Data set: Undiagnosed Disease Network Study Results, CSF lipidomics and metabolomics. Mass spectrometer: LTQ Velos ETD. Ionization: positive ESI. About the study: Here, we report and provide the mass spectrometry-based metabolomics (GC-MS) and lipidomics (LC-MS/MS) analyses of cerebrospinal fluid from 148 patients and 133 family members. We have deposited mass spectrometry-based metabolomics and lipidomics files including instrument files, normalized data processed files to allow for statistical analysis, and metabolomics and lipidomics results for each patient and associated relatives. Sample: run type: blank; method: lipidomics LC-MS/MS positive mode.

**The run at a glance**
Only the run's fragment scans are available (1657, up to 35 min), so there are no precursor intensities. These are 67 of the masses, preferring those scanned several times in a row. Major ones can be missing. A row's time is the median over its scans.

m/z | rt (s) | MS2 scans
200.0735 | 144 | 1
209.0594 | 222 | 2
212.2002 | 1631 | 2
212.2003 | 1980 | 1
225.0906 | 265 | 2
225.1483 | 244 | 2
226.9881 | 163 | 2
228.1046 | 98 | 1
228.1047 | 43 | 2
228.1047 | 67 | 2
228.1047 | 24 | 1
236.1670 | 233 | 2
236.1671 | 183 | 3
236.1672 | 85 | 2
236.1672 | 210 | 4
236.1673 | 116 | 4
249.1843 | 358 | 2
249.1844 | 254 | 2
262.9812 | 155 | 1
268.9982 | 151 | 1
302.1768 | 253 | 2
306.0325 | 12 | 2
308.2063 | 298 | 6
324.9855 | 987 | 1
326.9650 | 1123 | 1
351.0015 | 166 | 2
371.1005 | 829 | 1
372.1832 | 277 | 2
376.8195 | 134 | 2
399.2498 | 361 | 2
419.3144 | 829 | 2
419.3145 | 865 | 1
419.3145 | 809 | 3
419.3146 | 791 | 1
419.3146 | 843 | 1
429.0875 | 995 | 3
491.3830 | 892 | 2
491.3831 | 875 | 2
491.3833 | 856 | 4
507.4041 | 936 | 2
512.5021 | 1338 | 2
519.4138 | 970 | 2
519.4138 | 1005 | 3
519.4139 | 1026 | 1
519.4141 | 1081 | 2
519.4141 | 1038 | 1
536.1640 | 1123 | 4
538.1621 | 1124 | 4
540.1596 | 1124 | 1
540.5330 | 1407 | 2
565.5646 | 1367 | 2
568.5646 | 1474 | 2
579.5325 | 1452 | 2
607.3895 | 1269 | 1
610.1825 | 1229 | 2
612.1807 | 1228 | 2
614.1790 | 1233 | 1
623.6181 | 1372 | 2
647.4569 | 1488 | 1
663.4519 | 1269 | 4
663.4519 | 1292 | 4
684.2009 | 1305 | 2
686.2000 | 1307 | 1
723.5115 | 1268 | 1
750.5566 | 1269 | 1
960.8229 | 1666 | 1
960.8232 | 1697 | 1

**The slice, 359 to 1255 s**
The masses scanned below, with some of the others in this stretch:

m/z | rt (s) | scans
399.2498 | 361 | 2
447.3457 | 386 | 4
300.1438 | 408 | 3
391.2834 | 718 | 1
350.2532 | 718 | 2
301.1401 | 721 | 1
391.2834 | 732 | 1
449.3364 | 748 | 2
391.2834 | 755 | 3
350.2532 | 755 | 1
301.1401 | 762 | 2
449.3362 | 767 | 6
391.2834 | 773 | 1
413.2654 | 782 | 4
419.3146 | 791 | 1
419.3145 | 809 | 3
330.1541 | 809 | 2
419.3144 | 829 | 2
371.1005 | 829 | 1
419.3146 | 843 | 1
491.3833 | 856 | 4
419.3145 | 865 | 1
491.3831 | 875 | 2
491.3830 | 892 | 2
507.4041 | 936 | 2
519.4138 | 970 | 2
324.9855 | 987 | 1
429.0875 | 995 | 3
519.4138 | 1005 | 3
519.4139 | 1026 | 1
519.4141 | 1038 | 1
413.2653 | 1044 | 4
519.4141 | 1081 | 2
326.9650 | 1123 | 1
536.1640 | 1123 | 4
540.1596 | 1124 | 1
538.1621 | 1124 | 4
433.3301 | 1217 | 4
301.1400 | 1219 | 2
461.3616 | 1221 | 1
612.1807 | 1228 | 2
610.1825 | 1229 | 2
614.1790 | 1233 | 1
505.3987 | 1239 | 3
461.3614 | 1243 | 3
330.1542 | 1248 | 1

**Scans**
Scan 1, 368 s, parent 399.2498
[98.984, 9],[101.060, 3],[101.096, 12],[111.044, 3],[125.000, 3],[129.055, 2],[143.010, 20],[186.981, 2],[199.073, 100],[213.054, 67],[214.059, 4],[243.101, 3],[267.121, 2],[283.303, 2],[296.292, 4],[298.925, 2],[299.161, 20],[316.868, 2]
[M+H]+ of C18H39O7P, probably Tri(butoxyethyl)phosphate, CCCCOCCOP(=O)(OCCOCCCC)OCCOCCCC. Likely class: Organic phosphoric acids and derivatives.
Peak formulas, by exact mass: 299.161 = C12H28O6P+ (piece *OP(=O)(OCCOCCCC)OCCOCCCC) | 199.073 = C6H16O5P+ | 143.010 = C2H8O5P+ | 101.096 = C6H13O+ (piece *CCOCCCC) | 98.984 = H4O4P+
Structure candidates for C18H39O7P [M+H]+, most likely first: 0.88 Tri(butoxyethyl)phosphate, CCCCOCCOP(=O)(OCCOCCCC)OCCOCCCC | 0.12 not listed

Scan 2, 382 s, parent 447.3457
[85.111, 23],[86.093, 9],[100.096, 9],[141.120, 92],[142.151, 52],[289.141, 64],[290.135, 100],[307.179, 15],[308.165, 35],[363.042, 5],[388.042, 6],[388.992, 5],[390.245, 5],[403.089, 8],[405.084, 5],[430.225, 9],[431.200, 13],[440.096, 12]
Ion formula probably C28H47O4+. A better scan would help confirm this. Some main peaks are unassigned, so the spectrum may be mixed.

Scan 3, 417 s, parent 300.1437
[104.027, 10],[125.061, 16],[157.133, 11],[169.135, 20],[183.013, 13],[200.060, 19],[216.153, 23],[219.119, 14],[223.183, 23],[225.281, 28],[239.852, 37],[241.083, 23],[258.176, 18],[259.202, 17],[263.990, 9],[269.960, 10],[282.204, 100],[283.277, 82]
By mass alone: 125.061 C7H9O2+.

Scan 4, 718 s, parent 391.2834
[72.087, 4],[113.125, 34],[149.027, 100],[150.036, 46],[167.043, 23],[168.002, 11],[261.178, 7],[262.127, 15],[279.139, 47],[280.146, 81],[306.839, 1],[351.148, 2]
Ion formula probably C24H39O4+. A better scan would help confirm this. Some main peaks are unassigned, so the spectrum may be mixed.

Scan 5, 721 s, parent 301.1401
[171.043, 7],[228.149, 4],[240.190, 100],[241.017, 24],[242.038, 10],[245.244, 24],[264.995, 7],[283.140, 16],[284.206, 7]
Ion formula probably C16H22NaO4+. A better scan would help confirm this.

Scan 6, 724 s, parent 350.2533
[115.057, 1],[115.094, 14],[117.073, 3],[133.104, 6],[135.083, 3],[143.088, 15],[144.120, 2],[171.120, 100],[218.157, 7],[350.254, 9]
Candidate ion formulas, none certain: C21H36NOS+, score 0.57. Top candidate: [M+H]+ of C21H35NOS. Under C21H36NOS+: assigned ions: 218.157 C11H24NOS+, 171.120 C10H19S+, 143.088 C8H15S+, 133.104 C7H17S+.

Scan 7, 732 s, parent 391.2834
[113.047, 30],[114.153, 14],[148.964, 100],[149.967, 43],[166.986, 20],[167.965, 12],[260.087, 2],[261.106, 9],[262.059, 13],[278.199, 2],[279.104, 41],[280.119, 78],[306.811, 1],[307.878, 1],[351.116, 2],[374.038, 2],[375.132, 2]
Ion formula probably C24H39O4+. A better scan would help confirm this. Some main peaks are unassigned, so the spectrum may be mixed.

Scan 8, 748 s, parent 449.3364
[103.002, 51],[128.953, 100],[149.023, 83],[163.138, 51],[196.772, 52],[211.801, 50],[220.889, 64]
Ion formula probably C26H45N2O4+. A better scan would help confirm this.

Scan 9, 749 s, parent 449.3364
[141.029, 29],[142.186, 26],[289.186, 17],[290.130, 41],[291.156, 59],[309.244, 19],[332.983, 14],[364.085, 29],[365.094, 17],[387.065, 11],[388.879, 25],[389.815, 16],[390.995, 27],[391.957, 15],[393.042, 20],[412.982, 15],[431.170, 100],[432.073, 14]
Ion formula probably C26H45N2O4+. A better scan would help confirm this. Some main peaks are unassigned, so the spectrum may be mixed.

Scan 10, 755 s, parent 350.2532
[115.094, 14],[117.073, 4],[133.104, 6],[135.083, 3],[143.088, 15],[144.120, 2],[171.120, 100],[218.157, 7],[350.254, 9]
Candidate ion formulas, none certain: C21H36NOS+, score 0.54. Top candidate: [M+H]+ of C21H35NOS. Under C21H36NOS+: assigned product ions: 218.157 C11H24NOS+, 171.120 C10H19S+, 143.088 C8H15S+, 133.104 C7H17S+.

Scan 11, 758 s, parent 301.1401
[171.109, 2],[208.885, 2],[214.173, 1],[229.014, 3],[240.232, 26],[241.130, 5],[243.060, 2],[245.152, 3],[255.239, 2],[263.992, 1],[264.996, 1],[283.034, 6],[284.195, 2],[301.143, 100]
Ion formula probably C16H22NaO4+. A better scan would help confirm this.

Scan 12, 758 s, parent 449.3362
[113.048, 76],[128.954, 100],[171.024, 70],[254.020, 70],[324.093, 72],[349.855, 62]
Ion formula probably C26H45N2O4+. A better scan would help confirm this.

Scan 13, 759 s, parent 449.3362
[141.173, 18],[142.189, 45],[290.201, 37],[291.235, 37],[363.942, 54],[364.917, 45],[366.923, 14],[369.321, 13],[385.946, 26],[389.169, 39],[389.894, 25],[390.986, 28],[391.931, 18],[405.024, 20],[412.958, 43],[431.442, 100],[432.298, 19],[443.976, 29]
Ion formula probably C26H45N2O4+. A better scan would help confirm this. Some main peaks are unassigned, so the spectrum may be mixed.

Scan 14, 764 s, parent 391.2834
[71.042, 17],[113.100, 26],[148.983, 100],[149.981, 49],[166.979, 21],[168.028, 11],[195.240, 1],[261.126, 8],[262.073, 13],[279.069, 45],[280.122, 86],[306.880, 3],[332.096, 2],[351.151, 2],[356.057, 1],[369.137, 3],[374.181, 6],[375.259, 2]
Ion formula probably C24H39O4+. A better scan would help confirm this. Some main peaks are unassigned, so the spectrum may be mixed.

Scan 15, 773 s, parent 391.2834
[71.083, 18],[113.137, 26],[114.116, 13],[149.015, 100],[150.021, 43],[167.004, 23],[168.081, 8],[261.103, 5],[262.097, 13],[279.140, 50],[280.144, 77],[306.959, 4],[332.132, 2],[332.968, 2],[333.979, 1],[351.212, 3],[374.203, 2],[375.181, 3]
Ion formula probably C24H39O4+. A better scan would help confirm this. Some main peaks are unassigned, so the spectrum may be mixed.

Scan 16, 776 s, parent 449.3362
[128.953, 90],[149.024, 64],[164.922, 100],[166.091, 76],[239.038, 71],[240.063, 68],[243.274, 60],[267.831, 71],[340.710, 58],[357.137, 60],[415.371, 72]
Ion formula probably C26H45N2O4+. A better scan would help confirm this.

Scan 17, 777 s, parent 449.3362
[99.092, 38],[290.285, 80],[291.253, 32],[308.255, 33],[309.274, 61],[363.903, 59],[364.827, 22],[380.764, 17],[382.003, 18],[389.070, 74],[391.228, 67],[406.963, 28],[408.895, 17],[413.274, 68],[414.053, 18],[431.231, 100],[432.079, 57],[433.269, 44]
Ion formula probably C26H45N2O4+. A better scan would help confirm this.

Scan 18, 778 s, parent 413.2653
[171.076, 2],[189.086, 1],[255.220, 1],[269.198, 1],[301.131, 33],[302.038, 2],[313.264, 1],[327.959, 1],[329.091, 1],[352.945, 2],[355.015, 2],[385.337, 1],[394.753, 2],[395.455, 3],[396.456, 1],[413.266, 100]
Ion formula probably C24H38NaO4+. This ion alone may not settle the call.

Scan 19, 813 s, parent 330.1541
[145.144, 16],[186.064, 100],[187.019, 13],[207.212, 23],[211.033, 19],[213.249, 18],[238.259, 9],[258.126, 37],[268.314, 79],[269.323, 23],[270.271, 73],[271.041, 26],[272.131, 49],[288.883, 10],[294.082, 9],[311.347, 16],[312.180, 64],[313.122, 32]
By mass alone: 145.144 C6H17N4+.

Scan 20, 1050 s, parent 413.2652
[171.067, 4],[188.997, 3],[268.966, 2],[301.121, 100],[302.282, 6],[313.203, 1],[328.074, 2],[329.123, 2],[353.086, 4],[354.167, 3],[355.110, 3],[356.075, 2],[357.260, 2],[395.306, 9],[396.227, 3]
Ion formula probably C24H38NaO4+. This ion alone may not settle the call.

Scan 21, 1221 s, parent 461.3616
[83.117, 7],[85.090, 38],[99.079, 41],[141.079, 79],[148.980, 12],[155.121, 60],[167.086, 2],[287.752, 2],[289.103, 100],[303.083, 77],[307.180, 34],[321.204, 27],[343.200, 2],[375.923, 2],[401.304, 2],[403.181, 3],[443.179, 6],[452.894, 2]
Ion formula C29H49O4+; adduct and structure open. A better scan would help confirm this. Some main peaks are unassigned, so the spectrum may be mixed.

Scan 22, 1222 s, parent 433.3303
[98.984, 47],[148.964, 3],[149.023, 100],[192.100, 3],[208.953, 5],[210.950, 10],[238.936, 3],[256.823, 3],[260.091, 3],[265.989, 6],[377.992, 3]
Ion formula probably C27H45O4+.
Peak formulas, by exact mass: 149.023 = C8H5O3+
Structure candidates for C27H44O4 [M+H]+, most likely first: 0.16 2-O-decyl 1-O-nonyl benzene-1,2-dicarboxylate, CCCCCCCCCCOC(=O)c1ccccc1C(=O)OCCCCCCCCC | 0.84 not listed

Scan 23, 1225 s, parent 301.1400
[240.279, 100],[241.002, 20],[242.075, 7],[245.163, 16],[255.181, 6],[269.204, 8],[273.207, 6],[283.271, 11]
Ion formula C16H22NaO4+; adduct and structure open. This ion alone may not settle the call.

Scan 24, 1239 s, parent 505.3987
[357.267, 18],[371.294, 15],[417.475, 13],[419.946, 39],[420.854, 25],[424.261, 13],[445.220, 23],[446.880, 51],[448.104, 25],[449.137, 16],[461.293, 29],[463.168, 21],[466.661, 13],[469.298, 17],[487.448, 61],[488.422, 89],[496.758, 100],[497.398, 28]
Ion formula probably C30H53N2O4+. A better scan would help confirm this. Some main peaks are unassigned, so the spectrum may be mixed.

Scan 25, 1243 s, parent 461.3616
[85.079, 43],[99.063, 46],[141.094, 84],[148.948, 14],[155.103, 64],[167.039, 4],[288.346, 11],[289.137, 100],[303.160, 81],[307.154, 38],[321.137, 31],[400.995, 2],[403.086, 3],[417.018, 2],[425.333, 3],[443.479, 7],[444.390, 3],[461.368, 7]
Ion formula C29H49O4+; adduct and structure open. A better scan would help confirm this. Some main peaks are unassigned, so the spectrum may be mixed.

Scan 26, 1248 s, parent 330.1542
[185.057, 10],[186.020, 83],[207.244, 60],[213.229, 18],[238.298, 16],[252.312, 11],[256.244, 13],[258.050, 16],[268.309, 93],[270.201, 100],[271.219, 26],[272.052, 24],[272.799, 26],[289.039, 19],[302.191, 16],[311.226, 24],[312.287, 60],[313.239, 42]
No annotation.

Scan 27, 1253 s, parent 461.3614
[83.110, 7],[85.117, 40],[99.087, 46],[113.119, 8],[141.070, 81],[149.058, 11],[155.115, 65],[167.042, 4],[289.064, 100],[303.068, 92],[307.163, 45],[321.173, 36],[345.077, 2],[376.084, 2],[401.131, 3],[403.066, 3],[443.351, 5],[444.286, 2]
Ion formula C29H49O4+; adduct and structure open. A better scan would help confirm this. Some main peaks are unassigned, so the spectrum may be mixed.

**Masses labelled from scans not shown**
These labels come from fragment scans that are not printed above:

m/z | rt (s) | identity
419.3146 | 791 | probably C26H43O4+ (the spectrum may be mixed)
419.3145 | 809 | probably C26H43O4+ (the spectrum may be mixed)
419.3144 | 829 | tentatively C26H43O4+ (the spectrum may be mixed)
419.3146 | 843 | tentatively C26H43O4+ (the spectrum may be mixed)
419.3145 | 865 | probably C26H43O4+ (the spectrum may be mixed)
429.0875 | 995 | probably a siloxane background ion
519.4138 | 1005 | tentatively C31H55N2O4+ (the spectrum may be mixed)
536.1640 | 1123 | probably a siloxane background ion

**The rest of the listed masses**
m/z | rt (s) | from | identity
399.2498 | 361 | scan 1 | likely Tri(butoxyethyl)phosphate, C18H39O7P [M+H]+, usually a lab contaminant
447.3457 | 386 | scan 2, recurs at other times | tentatively C28H47O4+ (the spectrum may be mixed) (perhaps background, or a peak's tail)
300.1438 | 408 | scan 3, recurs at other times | unassigned (perhaps background, or a peak's tail)
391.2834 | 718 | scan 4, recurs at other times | tentatively C24H39O4+ (the spectrum may be mixed) (perhaps background, or a peak's tail)
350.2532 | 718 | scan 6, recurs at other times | unassigned (perhaps background, or a peak's tail)
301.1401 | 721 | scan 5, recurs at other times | tentatively C16H22NaO4+ (perhaps background, or a peak's tail)
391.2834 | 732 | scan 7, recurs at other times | tentatively C24H39O4+ (the spectrum may be mixed) (perhaps background, or a peak's tail)
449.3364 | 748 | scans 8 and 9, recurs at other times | tentatively C26H45N2O4+ (perhaps background, or a peak's tail)
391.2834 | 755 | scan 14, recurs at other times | tentatively C24H39O4+ (the spectrum may be mixed) (perhaps background, or a peak's tail)
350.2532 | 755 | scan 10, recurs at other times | unassigned (perhaps background, or a peak's tail)
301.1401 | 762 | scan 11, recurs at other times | tentatively C16H22NaO4+ (perhaps background, or a peak's tail)
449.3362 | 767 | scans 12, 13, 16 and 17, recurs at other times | tentatively C26H45N2O4+ (perhaps background, or a peak's tail)
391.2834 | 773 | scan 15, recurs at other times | tentatively C24H39O4+ (the spectrum may be mixed) (perhaps background, or a peak's tail)
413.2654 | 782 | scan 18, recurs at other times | tentatively C24H38NaO4+ (perhaps background, or a peak's tail)
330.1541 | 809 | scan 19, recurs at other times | unassigned (perhaps background, or a peak's tail)
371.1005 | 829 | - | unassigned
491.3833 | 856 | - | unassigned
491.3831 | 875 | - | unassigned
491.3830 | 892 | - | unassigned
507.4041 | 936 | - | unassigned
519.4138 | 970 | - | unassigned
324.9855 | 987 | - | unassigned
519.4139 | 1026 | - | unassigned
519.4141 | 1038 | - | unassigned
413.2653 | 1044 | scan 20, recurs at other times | tentatively C24H38NaO4+ (perhaps background, or a peak's tail)
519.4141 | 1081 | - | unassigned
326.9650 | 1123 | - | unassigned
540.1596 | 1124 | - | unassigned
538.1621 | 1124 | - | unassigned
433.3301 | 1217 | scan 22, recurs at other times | tentatively C27H45O4+ (perhaps background, or a peak's tail)
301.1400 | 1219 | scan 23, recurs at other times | probably C16H22NaO4+ (perhaps background, or a peak's tail)
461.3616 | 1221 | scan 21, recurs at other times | probably C29H49O4+ (the spectrum may be mixed) (perhaps background, or a peak's tail)
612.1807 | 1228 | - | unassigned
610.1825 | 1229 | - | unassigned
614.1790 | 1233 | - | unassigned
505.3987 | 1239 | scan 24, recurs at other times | tentatively C30H53N2O4+ (the spectrum may be mixed) (perhaps background, or a peak's tail)
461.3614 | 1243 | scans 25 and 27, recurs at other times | probably C29H49O4+ (the spectrum may be mixed) (perhaps background, or a peak's tail)
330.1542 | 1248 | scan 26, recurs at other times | unassigned (perhaps background, or a peak's tail)